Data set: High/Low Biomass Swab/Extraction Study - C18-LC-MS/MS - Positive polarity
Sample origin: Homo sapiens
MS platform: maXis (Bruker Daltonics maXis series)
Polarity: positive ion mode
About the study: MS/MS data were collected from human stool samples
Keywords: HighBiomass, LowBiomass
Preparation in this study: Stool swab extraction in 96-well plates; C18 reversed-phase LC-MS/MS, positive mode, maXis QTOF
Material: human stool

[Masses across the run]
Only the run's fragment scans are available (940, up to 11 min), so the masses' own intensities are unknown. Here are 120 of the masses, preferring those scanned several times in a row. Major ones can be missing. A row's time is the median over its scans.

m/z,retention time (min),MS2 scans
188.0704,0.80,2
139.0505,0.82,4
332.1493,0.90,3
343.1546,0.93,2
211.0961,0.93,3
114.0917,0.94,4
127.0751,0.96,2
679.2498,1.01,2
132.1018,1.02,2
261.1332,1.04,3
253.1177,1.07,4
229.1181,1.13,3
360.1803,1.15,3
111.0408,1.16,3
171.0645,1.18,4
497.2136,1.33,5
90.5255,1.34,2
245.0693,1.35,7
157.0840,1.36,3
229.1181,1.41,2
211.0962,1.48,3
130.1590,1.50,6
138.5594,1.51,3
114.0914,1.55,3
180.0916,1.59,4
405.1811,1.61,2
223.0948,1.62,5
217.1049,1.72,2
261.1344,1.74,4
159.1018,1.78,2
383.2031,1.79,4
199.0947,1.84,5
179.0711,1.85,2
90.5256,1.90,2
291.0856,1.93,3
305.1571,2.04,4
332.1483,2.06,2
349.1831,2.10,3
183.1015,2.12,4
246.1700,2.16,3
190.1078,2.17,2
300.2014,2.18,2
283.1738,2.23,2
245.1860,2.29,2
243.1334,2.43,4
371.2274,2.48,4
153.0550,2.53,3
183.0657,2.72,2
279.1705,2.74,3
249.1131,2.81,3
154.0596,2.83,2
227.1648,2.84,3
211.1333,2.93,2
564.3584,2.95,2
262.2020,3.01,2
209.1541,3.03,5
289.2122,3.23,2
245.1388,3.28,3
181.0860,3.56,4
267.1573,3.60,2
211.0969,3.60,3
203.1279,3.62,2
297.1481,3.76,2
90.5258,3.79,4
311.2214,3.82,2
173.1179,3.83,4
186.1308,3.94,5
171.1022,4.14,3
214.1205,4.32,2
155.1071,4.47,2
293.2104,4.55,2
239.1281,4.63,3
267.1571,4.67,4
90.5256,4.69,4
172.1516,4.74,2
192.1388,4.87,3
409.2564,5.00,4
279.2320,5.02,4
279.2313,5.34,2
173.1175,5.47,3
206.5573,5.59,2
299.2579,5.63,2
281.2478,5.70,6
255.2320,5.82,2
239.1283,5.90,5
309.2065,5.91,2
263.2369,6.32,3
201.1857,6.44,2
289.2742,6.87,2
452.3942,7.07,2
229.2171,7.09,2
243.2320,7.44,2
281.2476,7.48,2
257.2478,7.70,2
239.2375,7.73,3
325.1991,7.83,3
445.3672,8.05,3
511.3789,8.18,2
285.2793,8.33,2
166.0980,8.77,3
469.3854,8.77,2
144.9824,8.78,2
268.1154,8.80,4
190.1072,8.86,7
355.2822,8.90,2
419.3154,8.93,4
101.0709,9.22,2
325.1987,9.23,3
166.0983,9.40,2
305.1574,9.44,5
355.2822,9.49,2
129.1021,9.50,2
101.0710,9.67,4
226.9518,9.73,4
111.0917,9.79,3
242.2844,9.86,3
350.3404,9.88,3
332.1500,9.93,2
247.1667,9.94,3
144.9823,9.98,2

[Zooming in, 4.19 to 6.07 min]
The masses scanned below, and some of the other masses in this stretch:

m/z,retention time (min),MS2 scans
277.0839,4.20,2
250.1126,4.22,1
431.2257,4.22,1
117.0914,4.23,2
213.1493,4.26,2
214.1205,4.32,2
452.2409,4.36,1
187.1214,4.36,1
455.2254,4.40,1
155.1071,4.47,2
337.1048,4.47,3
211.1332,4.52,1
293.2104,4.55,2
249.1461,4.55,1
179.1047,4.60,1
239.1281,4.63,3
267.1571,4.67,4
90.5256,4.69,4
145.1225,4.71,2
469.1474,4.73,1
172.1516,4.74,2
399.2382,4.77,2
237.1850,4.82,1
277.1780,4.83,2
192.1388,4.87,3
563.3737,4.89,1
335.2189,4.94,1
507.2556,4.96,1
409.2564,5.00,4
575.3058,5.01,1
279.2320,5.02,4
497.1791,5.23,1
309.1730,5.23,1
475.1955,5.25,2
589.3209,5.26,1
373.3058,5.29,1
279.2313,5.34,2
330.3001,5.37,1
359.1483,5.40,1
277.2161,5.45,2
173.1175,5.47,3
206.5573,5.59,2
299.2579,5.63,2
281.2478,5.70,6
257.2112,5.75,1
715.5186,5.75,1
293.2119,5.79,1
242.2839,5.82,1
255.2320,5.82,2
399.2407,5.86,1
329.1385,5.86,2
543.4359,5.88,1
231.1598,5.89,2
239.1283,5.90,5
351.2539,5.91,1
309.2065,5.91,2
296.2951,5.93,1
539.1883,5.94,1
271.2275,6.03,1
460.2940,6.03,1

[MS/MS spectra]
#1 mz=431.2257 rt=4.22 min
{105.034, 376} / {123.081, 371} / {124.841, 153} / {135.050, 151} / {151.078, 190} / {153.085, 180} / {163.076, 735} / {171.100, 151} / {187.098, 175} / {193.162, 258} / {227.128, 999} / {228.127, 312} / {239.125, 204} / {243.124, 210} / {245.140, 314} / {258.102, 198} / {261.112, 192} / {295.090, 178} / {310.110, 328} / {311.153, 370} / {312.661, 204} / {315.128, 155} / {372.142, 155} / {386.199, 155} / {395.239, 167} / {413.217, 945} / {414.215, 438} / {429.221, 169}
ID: Precursor loses H2O to 413.217. No confident formula. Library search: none.

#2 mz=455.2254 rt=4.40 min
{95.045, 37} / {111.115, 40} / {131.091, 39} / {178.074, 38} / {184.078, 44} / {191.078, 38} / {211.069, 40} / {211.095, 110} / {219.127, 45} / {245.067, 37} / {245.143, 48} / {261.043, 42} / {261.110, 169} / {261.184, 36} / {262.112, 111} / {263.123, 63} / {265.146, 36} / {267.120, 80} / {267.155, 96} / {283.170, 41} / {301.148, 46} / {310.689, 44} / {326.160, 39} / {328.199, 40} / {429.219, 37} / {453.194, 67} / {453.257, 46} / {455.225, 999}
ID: The ion is C21H36NaO9+. This ion alone may not settle the call.

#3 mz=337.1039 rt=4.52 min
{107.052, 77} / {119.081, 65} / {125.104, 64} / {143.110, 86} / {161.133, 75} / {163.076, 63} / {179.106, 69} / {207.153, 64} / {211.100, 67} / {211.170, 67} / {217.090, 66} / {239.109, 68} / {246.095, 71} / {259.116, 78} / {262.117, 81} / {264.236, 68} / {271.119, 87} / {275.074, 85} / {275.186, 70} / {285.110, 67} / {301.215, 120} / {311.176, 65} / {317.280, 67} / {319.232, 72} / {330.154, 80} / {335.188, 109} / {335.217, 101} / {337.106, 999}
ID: Best ion formula, uncertain: C18H18NaO5+. This ion alone may not settle the call.

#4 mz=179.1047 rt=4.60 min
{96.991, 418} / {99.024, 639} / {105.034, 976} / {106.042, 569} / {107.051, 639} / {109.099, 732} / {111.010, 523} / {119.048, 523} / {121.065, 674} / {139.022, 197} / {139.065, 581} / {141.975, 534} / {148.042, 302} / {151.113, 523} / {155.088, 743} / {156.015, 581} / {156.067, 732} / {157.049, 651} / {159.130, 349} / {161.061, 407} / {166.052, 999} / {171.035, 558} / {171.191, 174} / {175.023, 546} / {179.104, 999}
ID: The ion is C9H16NaO2+. This ion alone may not settle the call. Some main peaks are unassigned, so the spectrum may be mixed.

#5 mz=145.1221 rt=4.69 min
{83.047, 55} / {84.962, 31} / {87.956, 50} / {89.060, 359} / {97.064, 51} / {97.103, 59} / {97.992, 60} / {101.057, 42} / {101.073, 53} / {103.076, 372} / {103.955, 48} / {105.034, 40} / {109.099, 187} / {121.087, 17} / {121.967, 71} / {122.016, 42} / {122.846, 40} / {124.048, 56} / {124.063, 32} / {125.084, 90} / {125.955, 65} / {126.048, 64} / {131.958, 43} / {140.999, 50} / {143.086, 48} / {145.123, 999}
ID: Best ion formula, uncertain: C8H17O2+.

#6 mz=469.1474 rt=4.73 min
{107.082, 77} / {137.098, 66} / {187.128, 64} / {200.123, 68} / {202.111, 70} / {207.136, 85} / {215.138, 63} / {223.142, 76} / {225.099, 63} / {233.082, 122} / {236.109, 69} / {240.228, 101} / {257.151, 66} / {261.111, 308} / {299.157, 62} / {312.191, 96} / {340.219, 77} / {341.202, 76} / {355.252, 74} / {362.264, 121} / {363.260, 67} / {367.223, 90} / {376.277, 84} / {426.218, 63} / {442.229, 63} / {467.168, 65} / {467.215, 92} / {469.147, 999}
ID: Low-mass fragments fit 137.098 C9H13O+. No confident formula. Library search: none.

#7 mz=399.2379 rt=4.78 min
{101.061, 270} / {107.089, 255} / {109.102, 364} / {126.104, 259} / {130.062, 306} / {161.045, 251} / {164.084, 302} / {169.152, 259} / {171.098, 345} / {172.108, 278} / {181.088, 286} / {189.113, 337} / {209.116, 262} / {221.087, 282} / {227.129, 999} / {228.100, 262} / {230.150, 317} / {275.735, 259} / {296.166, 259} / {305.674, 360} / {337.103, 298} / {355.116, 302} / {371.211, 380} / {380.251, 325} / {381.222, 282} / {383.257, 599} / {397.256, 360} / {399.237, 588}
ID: Low-mass fragments fit 109.102 C8H13+, 101.061 C5H9O2+. No confident formula. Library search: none.

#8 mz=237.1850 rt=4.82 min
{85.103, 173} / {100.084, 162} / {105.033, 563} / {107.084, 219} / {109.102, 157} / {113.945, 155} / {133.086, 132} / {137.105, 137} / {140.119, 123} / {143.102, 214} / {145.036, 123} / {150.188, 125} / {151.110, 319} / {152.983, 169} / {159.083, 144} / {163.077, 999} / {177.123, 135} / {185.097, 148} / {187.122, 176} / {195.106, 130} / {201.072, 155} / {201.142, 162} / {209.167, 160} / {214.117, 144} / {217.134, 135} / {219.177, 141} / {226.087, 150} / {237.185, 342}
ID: Best ion formula, uncertain: C15H25O2+. Some main peaks are unassigned, so the spectrum may be mixed.

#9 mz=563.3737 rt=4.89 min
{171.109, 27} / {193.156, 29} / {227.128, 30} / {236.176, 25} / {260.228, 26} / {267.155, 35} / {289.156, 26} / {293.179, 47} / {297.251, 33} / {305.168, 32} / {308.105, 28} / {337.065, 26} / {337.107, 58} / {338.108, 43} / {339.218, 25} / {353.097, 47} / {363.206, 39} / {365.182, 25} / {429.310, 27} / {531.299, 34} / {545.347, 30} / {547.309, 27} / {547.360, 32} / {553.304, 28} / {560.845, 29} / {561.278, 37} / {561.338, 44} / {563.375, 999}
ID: Best ion formula, uncertain: C27H56NaO10+. This ion alone may not settle the call.

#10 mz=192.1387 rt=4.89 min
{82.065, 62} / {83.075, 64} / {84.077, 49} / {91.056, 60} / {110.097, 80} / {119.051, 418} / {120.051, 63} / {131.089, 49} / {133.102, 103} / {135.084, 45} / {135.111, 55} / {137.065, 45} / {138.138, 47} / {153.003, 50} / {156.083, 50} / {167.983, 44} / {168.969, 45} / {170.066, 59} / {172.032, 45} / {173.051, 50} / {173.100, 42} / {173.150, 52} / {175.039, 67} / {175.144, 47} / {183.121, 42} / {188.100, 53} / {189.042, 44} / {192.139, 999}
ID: Likely formula C12H17NO ([M+H]+, ion C12H18NO+).

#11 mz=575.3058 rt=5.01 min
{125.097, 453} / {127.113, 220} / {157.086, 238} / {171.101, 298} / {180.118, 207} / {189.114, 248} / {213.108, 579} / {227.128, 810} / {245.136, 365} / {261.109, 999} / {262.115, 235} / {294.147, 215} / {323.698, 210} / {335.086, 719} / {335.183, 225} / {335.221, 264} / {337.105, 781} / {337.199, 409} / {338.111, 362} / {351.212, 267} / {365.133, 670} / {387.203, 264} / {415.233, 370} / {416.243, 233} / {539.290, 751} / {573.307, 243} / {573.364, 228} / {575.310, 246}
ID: The ion is C28H47O12+. This scan alone may not settle the call. Some main peaks are unassigned, so the spectrum may be mixed.

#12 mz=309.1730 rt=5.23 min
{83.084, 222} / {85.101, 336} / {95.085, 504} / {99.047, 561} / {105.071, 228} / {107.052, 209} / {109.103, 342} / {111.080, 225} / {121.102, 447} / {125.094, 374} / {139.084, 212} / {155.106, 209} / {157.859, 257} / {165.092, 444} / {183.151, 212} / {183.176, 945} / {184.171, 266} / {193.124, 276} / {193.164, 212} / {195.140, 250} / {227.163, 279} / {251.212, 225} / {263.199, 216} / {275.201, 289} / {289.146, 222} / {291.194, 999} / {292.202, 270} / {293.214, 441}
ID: Low-mass fragments fit 121.102 C9H13+, 85.101 C6H13+, 83.084 C6H11+. No confident formula. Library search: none.

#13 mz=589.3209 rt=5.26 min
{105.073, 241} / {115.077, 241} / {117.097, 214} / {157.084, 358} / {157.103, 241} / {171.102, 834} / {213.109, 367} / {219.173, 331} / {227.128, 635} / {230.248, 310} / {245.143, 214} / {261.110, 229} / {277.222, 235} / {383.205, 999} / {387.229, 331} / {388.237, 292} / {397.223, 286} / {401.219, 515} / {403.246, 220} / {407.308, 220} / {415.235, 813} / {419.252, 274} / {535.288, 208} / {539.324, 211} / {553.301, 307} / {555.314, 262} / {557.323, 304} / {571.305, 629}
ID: The ion is C29H49O12+. This scan alone may not settle the call.

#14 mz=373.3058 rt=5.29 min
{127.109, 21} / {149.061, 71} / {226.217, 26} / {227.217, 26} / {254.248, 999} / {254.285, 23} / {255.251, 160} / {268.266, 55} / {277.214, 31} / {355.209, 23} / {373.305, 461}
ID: Likely formula C20H40N2O4 ([M+H]+, ion C20H41N2O4+). Likely class: Carboxylic acids and derivatives.
Chance of each structure for C20H40N2O4 [M+H]+:
CCCCCCCCCCCCCC(=O)NCCN(CCO)CC(=O)O 0.41
CCCCCCCCCCCC(=O)N(CC)CCN(CCO)CC(=O)O 0.09
CCCCCCCCCCCCCC(=O)NCCN(CC(=O)O)C(C)O 0.05
none of these 0.45
Fragment ions:
373.305 precursor
254.248 C16H32NO+
149.061 C9H9O2+

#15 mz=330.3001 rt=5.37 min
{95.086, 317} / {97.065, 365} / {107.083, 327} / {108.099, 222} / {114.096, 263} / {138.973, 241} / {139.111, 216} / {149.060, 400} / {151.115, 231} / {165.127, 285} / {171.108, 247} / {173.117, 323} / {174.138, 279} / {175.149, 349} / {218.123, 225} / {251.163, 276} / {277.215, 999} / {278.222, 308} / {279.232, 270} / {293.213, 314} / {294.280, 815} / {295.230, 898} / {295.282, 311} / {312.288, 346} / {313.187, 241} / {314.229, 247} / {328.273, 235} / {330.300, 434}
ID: Best ion formula, uncertain: C19H40NO3+. This scan alone may not settle the call. Some main peaks are unassigned, so the spectrum may be mixed.

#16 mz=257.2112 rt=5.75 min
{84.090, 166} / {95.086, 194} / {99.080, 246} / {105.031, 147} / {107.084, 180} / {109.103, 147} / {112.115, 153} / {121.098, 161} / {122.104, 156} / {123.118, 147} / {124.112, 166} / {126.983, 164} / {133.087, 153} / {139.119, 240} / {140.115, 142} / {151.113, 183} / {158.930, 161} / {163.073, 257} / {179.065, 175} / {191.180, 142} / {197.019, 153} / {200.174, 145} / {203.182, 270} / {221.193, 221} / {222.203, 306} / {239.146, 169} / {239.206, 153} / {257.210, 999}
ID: Best ion formula, uncertain: C15H29O3+. Some main peaks are unassigned, so the spectrum may be mixed.

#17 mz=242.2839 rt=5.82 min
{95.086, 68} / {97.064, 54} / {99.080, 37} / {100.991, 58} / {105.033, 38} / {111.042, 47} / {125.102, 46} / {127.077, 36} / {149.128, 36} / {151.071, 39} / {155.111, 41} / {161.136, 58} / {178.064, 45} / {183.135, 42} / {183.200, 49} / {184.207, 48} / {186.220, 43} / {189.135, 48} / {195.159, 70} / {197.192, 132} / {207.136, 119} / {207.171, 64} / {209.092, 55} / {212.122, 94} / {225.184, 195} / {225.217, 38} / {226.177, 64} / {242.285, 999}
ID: Best ion formula, uncertain: C16H36N+.

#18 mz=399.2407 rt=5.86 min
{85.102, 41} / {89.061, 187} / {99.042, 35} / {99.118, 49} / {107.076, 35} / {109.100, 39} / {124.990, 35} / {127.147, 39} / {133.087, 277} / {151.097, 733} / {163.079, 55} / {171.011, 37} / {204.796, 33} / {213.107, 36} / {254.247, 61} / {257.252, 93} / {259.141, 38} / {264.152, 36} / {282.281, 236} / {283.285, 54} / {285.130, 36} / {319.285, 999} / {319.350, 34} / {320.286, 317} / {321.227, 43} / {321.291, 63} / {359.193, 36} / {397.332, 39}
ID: [M+H]+ of C18H38O7S; a weak lead is 2-[2-(2-dodecoxyethoxy)ethoxy]ethyl hydrogen sulfate, CCCCCCCCCCCCOCCOCCOCCOS(=O)(=O)O or something close to it.
Fragment ions:
321.227 C16H33O6+
319.285 C18H39O4+
163.079 C7H15O2S+
151.097 C6H15O4+
133.087 C6H13O3+
99.118 C7H15+
89.061 C4H9O2+
85.102 C6H13+

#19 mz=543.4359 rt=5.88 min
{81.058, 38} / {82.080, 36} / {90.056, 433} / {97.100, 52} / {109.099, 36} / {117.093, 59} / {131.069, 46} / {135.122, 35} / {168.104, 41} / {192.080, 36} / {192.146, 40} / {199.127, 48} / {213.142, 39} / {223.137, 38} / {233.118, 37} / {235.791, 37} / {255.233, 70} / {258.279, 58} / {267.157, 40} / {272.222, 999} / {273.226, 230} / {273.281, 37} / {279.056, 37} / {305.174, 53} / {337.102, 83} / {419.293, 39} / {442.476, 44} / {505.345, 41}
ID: Possibly a dimer of the ion at 272.222. Low-mass fragments fit 97.100 C7H13+, 90.056 C3H8NO2+. No confident formula. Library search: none.

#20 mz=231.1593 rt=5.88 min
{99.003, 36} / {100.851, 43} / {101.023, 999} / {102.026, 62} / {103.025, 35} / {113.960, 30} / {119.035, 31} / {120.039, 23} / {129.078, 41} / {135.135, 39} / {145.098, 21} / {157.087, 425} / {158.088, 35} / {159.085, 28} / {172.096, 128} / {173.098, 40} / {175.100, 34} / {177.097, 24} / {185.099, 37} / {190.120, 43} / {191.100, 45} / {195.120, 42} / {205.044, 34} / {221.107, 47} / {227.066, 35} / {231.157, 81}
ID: Likely formula C12H22O4 ([M+H]+, ion C12H23O4+). This scan alone may not settle the call.
Chance of each structure for C12H22O4 [M+H]+:
Dibutyl succinate, CCCCOC(=O)CCC(=O)OCCCC 0.36
4-octoxy-4-oxobutanoic acid, CCCCCCCCOC(=O)CCC(=O)O 0.03
none of these 0.61
Fragment ions:
231.157 precursor
157.087 C8H13O3+
101.023 C4H5O3+

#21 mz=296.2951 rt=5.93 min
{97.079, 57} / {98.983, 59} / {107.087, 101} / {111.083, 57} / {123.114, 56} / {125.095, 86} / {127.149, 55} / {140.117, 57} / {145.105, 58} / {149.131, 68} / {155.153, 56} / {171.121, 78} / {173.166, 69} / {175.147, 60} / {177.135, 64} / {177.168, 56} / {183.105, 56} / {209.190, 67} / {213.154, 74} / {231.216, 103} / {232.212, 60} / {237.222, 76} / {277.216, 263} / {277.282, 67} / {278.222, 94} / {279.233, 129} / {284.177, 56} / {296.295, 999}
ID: Precursor loses C3H9N to 237.222. Low-mass fragments fit 127.149 C9H19+. No confident formula. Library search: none.

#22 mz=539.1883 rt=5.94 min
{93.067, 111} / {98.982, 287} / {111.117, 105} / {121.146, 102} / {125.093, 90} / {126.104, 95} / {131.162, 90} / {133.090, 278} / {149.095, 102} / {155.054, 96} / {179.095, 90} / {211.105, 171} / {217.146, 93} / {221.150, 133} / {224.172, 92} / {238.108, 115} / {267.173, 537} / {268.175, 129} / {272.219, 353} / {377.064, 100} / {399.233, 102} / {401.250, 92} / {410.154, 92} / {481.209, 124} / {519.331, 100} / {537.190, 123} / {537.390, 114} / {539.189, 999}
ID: Low-mass fragments fit 111.117 C8H15+. No confident formula. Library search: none.

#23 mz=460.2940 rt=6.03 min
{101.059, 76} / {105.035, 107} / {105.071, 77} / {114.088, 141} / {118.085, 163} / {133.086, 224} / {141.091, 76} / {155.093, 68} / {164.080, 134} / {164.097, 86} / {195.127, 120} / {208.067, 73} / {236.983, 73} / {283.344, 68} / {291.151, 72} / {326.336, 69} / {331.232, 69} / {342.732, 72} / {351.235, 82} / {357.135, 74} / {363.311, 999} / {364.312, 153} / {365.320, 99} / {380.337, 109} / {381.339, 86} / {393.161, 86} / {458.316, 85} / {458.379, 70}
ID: Best ion formula, uncertain: C20H46NO8S+. This ion alone may not settle the call.
Fragment ions:
363.311 C20H43O5+
351.235 C17H35O7+
331.232 C18H35O3S+
141.091 C8H13O2+
133.086 C6H13O3+
105.071 C8H9+
105.035 C7H5O+
101.059 C5H9O2+

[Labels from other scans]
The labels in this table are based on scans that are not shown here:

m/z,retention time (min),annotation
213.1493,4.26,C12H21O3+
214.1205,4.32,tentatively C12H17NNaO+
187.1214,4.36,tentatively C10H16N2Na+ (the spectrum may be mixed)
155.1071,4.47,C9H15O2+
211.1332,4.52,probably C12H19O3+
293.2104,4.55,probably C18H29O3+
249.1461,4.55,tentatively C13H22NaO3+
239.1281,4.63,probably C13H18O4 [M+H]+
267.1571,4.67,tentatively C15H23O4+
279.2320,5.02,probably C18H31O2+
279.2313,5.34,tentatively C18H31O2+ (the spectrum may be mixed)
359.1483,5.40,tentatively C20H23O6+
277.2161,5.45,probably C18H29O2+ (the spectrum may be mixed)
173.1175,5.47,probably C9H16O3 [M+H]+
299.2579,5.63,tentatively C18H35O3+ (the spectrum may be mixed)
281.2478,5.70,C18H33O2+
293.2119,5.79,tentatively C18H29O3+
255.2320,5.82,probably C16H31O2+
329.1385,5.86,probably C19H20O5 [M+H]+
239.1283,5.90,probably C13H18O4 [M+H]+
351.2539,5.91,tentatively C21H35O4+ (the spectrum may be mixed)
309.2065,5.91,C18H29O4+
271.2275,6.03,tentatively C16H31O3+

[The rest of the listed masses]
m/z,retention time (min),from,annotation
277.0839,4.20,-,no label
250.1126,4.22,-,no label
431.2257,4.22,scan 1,no label
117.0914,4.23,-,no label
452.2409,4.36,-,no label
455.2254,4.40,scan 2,probably C21H36NaO9+
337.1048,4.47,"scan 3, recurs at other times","tentatively C18H18NaO5+ (perhaps background, or a peak's tail)"
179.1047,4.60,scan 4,probably C9H16NaO2+ (the spectrum may be mixed)
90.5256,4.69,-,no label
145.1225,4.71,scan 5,tentatively C8H17O2+
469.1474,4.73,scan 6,no label
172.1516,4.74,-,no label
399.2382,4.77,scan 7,no label
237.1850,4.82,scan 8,tentatively C15H25O2+ (the spectrum may be mixed)
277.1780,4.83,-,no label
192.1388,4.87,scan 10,probably C12H17NO [M+H]+
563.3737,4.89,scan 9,tentatively C27H56NaO10+
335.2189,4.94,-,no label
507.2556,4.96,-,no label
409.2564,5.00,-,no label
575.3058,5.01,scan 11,probably C28H47O12+ (the spectrum may be mixed)
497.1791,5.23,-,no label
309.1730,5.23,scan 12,no label
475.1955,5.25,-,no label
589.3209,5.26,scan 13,probably C29H49O12+
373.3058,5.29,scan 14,probably C20H40N2O4 [M+H]+
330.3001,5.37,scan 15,tentatively C19H40NO3+ (the spectrum may be mixed)
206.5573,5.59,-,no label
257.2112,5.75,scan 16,tentatively C15H29O3+ (the spectrum may be mixed)
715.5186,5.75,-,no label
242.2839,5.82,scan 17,tentatively C16H36N+
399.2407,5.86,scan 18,"tentatively 2-[2-(2-dodecoxyethoxy)ethoxy]ethyl hydrogen sulfate or an isomer, C18H38O7S [M+H]+, usually a lab contaminant"
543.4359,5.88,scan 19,no label
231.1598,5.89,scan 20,probably C12H22O4 [M+H]+
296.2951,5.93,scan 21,no label
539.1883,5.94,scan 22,no label
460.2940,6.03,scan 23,tentatively C20H46NO8S+